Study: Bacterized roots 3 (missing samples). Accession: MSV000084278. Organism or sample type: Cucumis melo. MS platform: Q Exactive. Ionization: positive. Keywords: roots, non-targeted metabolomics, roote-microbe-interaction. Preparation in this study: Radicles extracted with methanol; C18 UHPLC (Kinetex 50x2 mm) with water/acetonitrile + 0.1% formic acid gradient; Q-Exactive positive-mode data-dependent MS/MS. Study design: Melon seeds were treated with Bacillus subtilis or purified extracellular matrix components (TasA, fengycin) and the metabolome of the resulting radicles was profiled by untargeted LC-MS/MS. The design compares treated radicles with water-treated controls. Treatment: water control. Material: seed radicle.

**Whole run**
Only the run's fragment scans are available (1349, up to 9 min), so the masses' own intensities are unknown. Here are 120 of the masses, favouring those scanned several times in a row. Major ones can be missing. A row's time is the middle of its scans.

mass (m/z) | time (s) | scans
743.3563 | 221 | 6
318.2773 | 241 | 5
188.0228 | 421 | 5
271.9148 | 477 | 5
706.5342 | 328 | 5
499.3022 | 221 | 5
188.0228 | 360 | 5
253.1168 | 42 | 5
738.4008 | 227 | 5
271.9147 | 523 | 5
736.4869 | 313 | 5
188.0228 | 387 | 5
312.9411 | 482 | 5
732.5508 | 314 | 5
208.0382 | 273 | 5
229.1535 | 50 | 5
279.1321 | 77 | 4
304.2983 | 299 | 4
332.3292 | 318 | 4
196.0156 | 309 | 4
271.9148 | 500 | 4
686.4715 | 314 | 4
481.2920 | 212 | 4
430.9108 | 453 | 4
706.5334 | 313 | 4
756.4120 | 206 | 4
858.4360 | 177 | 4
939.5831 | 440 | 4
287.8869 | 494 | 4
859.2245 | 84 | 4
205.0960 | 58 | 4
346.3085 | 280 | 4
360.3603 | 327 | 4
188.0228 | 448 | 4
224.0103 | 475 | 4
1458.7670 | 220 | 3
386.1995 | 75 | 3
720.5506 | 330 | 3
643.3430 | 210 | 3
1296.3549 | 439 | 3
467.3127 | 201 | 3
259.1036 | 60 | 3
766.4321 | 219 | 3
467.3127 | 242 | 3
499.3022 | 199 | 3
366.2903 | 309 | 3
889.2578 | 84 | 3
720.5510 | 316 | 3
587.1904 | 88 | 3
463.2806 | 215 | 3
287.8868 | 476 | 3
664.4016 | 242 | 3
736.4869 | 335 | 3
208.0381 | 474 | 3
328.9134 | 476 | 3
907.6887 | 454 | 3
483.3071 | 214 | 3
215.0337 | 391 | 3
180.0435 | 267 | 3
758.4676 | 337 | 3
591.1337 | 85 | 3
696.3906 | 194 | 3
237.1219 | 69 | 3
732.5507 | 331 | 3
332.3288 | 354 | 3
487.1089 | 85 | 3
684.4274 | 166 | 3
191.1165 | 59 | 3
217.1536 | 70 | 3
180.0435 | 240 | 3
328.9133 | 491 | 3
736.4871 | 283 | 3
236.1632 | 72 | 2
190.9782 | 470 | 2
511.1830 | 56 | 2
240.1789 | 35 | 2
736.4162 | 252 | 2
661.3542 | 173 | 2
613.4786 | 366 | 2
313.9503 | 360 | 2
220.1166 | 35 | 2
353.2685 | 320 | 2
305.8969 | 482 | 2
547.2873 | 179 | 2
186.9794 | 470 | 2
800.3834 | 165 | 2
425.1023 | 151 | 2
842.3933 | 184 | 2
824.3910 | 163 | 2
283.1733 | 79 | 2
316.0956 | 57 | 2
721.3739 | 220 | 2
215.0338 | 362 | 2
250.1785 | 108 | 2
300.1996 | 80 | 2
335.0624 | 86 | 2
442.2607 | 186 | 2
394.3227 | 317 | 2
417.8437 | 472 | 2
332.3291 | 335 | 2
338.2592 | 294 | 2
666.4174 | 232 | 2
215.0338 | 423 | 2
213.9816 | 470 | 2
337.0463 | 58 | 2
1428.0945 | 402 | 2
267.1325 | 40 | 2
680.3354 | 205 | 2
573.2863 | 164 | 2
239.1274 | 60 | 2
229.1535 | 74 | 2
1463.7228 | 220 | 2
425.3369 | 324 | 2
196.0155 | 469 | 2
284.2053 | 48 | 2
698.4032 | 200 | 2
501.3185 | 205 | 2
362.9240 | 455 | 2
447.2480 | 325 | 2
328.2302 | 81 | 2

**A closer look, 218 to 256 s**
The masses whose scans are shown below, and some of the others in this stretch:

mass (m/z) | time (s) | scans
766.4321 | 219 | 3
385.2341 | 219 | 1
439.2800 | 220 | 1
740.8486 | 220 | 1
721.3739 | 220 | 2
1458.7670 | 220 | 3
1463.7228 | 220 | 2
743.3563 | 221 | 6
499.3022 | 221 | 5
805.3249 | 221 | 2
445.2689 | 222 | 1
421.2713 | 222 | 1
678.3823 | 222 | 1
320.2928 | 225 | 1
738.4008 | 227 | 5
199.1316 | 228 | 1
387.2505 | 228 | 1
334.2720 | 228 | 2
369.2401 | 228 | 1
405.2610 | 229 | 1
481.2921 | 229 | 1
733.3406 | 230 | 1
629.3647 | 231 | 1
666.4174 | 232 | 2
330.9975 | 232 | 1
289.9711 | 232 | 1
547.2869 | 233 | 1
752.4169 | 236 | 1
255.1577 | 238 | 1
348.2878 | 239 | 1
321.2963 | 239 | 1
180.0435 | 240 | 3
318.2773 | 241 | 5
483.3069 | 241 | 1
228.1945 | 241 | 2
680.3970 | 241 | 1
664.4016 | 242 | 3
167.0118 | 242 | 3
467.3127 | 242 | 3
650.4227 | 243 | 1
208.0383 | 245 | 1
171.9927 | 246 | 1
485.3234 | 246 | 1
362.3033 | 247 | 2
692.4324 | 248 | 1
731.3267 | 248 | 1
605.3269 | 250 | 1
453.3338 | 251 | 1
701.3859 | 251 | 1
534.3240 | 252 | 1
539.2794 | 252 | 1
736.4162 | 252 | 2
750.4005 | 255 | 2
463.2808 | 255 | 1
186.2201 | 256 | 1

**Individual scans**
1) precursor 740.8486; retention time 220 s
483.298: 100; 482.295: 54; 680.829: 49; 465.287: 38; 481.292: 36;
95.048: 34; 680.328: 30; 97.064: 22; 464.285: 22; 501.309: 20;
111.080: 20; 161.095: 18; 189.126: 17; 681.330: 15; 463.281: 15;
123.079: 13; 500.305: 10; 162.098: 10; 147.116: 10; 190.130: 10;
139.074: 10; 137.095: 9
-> Neutral losses: C2H4O2 to 680.829. Fragments with one fitting formula: 147.116 C11H15+, 123.079 C8H11O+, 111.080 C7H11O+, 97.064 C6H9O+, 95.048 C6H7O+.

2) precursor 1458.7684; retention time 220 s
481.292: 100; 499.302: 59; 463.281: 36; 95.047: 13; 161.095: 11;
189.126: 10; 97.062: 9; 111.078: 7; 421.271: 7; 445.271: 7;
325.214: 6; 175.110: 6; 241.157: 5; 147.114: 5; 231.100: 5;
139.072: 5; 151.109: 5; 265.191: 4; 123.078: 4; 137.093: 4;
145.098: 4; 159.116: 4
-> [2M+NH4]+ of C38H56O13; a weak lead is Cucurbitacin B 2-O-beta-D-glucoside, CC(=O)OC(C)(C)C=CC(=O)C(C)(O)C1C(O)CC2(C)C3CC=C4C(CC(OC5OC(CO)C(O)C(O)C5O)C(=O)C4(C)C)C3(C)C(=O)CC12C or something close to it. This ion alone may not settle the call.

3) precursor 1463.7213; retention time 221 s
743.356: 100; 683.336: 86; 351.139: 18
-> Appears at about the same time as scan 2, and the two masses fit one molecule, C38H56O13, as [2M+NH4]+ there and [2M+Na]+ here. The ion is then C76H112NaO26+.

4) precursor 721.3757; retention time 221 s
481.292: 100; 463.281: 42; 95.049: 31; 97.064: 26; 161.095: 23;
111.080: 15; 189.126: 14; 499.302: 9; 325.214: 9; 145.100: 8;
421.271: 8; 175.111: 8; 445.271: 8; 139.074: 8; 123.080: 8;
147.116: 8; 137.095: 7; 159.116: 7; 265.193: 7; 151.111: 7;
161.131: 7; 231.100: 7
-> Elutes with scan 2, and the two masses fit one molecule, C38H56O13, as [2M+NH4]+ there and [M+H]+ here. Cucurbitacin B 2-O-beta-D-glucoside, C38H56O13, [M+H]+, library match (level 2). SMILES CC(=O)OC(C)(C)C=CC(=O)C(C)(O)C1C(O)CC2(C)C3CC=C4C(CC(OC5OC(CO)C(O)C(O)C5O)C(=O)C4(C)C)C3(C)C(=O)CC12C Regioisomers cannot be ruled out by MS2.

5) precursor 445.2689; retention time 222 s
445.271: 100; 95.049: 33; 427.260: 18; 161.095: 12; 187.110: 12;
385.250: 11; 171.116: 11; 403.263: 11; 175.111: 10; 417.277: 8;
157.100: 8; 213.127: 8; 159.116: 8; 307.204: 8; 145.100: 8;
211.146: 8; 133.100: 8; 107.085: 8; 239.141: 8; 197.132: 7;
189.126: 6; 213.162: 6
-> Ion formula probably C30H37O3+. This ion alone may not settle the call.

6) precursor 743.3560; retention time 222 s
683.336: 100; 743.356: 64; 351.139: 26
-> Comes out with scan 4, and the two masses fit one molecule, C38H56O13, as [M+H]+ there and [M+Na]+ here. Neutral losses: C2H4O2 to 683.336. Likely Cucurbitacin B 2-O-beta-D-glucoside, CC(=O)OC(C)(C)C=CC(=O)C(C)(O)C1C(O)CC2(C)C3CC=C4C(CC(OC5OC(CO)C(O)C(O)C5O)C(=O)C4(C)C)C3(C)C(=O)CC12C or a close isomer (C38H56O13, [M+Na]+).
Candidates for C38H56O13 [M+Na]+, with the chance of each: Cucurbitacin B 2-O-beta-D-glucoside, CC(=O)OC(C)(C)C=CC(=O)C(C)(O)C1C(O)CC2(C)C3CC=C4C(CC(OC5OC(CO)C(O)C(O)C5O)C(=O)C4(C)C)C3(C)C(=O)CC12C, p=0.49; CC(=O)OC(C)(C)C=CC(=O)C(C)(O)C1C(OC2OC(CO)C(O)C(O)C2O)CC2(C)C3CC=C4C(CC(O)C(=O)C4(C)C)C3(C)C(=O)CC12C, p=0.05; CC(=O)OC(C)(C)C=CC(=O)C(C)(O)C1C(O)CC2(C)C3CC=C4C(CC5OC6OC(CO)C(O)C(O)C6OC5(O)C4(C)C)C3(C)C(=O)CC12C, p=0.05; not listed, p=0.41

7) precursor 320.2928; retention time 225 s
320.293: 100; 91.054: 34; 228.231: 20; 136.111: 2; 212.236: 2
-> Likely formula C21H38NO ([M]+, ion C21H38NO+).

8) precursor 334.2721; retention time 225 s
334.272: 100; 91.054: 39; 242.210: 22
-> Likely formula C21H36NO2 ([M]+, ion C21H36NO2+).
Candidates for C21H36NO2 [M]+, with the chance of each: C[N+](C)(CCCCCCCCCCCC(=O)O)Cc1ccccc1 (in silico), p=0.23; not listed, p=0.77

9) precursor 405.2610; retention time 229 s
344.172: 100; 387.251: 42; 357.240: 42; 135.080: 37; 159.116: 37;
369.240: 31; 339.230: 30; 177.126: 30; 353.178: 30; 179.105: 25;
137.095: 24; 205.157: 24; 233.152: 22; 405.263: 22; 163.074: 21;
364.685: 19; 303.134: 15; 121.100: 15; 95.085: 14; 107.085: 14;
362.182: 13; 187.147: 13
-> Neutral losses: H2O to 387.251, 2 H2O to 369.240. Ion formula probably C24H37O5+.

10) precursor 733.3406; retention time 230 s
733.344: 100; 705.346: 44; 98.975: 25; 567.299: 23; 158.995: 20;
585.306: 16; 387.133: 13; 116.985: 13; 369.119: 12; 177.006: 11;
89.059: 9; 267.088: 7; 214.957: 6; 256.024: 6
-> Neutral losses: CO to 705.346. Fragments with one fitting formula: 89.059 C4H9O2+.

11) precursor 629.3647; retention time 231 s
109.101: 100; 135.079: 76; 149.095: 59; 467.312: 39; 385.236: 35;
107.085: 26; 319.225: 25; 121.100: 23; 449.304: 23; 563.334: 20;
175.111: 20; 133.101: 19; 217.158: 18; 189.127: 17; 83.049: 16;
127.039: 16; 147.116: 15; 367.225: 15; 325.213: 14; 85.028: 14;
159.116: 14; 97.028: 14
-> Neutral losses: C6H10O5 to 467.312, C6H12O6 to 449.304. Ion formula probably C36H53O9+.

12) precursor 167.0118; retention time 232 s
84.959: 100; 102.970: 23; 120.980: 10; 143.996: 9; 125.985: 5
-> Likely inorganic or metal-containing ion.

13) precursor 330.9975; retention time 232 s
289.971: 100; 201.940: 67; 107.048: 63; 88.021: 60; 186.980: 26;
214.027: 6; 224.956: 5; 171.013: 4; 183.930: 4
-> Fragments with one fitting formula: 107.048 C7H7O+. Tentative formulas, best first: C12H8N2NaO6S+ 0.27.

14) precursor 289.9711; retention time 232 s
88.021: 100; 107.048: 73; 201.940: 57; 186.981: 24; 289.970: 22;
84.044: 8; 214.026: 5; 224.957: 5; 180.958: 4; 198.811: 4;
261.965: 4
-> Fragments with one fitting formula: 84.044 C4H6NO+.

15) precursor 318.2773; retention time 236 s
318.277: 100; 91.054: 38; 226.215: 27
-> Likely formula C21H36NO ([M]+, ion C21H36NO+).
Candidates for C21H36NO [M]+, with the chance of each: CC(=O)CCCCCCCCCC[N+](C)(C)Cc1ccccc1 (in silico), p=0.21; not listed, p=0.79

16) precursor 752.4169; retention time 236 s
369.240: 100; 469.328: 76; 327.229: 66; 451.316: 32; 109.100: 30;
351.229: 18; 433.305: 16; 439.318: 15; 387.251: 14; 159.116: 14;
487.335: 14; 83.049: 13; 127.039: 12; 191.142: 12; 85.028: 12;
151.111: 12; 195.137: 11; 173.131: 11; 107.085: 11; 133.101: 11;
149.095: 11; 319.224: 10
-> Fragments with one fitting formula: 159.116 C12H15+, 127.039 C6H7O3+, 109.100 C8H13+, 85.028 C4H5O2+, 83.049 C5H7O+. Tentative formulas, best first: C39H62NO13+ 0.57.

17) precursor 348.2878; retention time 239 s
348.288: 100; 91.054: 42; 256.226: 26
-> Likely formula C22H38NO2 ([M]+, ion C22H38NO2+).
Candidates for C22H38NO2 [M]+, with the chance of each: C[N+](C)(CCCCCCCCCCCCC(=O)O)Cc1ccccc1 (in silico), p=0.16; Benzyl-(1-methoxycarbonyl-undecyl)-dimethyl-ammonium, CCCCCCCCCCC(C(=O)OC)[N+](C)(C)Cc1ccccc1, p=0.07; not listed, p=0.77

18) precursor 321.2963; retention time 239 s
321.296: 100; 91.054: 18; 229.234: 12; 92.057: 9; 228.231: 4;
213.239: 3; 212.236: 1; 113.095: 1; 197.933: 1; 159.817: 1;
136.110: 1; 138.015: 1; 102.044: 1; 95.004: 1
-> Fragments with one fitting formula: 113.095 C7H13O+, 91.054 C7H7+.

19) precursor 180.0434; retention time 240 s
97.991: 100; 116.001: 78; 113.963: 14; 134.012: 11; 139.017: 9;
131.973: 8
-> Reads as calcium adduct ion (CaC6H10N3O+).

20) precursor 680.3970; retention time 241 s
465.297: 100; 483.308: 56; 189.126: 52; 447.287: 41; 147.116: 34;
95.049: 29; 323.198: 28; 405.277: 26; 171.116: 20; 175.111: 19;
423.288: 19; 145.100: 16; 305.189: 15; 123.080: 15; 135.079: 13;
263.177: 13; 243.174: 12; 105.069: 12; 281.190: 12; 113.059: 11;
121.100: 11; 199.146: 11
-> Likely formula C36H54O11 ([M+NH4]+, ion C36H58NO11+).

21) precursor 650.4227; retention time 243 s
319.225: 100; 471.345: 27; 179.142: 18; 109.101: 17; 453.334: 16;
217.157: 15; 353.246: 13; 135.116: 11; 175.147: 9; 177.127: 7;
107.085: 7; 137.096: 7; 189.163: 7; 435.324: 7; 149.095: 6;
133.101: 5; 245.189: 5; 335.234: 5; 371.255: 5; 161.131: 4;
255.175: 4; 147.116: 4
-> Likely formula C36H56O9 ([M+NH4]+, ion C36H60NO9+).
Candidates for C36H56O9 [M+NH4]+, with the chance of each: CC(C)=CC1CC(C)(O)C2C(CC3(C)C4CC=C5C(CCC(OC6OC(CO)C(O)C(O)C6O)C5(C)C)C4(C)C(=O)CC23C)O1 (in silico), p=0.14; not listed, p=0.86

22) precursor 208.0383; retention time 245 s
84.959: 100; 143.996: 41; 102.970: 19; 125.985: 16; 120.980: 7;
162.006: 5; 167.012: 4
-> Reads as calcium adduct ion (CaC7H10N3O2+).

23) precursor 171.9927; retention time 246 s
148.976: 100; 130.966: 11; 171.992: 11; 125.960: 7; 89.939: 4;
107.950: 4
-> Likely inorganic or metal-containing ion.

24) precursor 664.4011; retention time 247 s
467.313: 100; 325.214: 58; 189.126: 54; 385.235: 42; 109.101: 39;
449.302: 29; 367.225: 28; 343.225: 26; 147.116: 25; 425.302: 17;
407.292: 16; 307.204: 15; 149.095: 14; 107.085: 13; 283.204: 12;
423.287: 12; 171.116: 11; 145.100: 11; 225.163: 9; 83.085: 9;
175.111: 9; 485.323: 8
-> Likely formula C36H54O10 ([M+NH4]+, ion C36H58NO10+).
Candidates for C36H54O10 [M+NH4]+, with the chance of each: CC(C)=CC1CC(C)(O)C2C(CC3(C)C4CC=C5C(CC(OC6OC(CO)C(O)C(O)C6O)C(=O)C5(C)C)C4(C)C(=O)CC23C)O1 (in silico), p=0.12; not listed, p=0.88

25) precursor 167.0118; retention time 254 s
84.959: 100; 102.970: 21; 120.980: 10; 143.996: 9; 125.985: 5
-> Likely inorganic or metal-containing ion.

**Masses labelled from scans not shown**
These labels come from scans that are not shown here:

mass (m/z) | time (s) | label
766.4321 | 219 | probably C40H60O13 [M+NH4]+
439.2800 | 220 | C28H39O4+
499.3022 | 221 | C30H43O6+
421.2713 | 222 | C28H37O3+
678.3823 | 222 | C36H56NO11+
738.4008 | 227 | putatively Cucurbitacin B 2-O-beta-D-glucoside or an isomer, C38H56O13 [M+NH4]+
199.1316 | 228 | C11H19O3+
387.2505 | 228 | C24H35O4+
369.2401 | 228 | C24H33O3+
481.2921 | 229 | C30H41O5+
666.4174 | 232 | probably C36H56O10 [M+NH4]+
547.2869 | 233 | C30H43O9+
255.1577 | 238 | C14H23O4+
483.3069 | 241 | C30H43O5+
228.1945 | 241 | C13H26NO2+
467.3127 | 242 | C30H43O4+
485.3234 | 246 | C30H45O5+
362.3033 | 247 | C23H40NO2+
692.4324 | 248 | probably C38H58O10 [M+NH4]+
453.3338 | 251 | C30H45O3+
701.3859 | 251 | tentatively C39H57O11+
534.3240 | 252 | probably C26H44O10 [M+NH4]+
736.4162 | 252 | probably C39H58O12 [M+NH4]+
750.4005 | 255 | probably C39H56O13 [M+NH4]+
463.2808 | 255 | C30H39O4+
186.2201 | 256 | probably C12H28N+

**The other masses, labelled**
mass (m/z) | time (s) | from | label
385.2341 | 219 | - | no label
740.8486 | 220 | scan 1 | no label
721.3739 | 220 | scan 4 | putatively Cucurbitacin B 2-O-beta-D-glucoside or an isomer, C38H56O13 [M+H]+
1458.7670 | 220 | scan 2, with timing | probably [2M+NH4]+ of the molecule that gives 721.3739 (putatively Cucurbitacin B 2-O-beta-D-glucoside or an isomer)
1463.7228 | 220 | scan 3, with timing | probably [2M+Na]+ of the molecule that gives 721.3739 (putatively Cucurbitacin B 2-O-beta-D-glucoside or an isomer)
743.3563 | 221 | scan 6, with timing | probably [M+Na]+ of the molecule that gives 721.3739 (putatively Cucurbitacin B 2-O-beta-D-glucoside or an isomer)
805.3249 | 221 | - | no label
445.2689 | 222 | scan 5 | tentatively C30H37O3+
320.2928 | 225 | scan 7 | probably C21H38NO [M]+
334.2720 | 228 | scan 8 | probably C21H36NO2 [M]+
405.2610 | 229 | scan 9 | tentatively C24H37O5+
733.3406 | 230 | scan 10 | no label
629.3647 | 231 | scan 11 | tentatively C36H53O9+
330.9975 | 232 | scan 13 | no label
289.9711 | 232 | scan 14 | no label
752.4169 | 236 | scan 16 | no label
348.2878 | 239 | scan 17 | probably C22H38NO2 [M]+
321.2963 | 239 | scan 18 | no label
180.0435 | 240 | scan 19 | probably a calcium adduct ion
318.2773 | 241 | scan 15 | probably C21H36NO [M]+
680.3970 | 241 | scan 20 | probably C36H54O11 [M+NH4]+
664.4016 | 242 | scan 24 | probably C36H54O10 [M+NH4]+
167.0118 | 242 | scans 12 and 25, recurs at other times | probably an inorganic or metal-containing ion (perhaps background, or a peak's tail)
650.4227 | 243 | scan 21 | probably C36H56O9 [M+NH4]+
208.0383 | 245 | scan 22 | probably a calcium adduct ion
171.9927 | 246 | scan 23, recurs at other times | probably an inorganic or metal-containing ion (perhaps background, or a peak's tail)
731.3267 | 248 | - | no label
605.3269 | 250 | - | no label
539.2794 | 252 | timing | probably [M+Na]+ of the molecule that gives 534.3240 (C26H44O10)

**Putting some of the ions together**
- At 220 s, 4 masses probably come from one molecule, putatively Cucurbitacin B 2-O-beta-D-glucoside or an isomer (C38H56O13): 721.3739 [M+H]+, 743.3563 [M+Na]+, 1463.7228 [2M+Na]+ and 1458.7670 [2M+NH4]+.
- At 252 s, 2 masses probably come from one molecule, C26H44O10: 534.3240 [M+NH4]+ and 539.2794 [M+Na]+.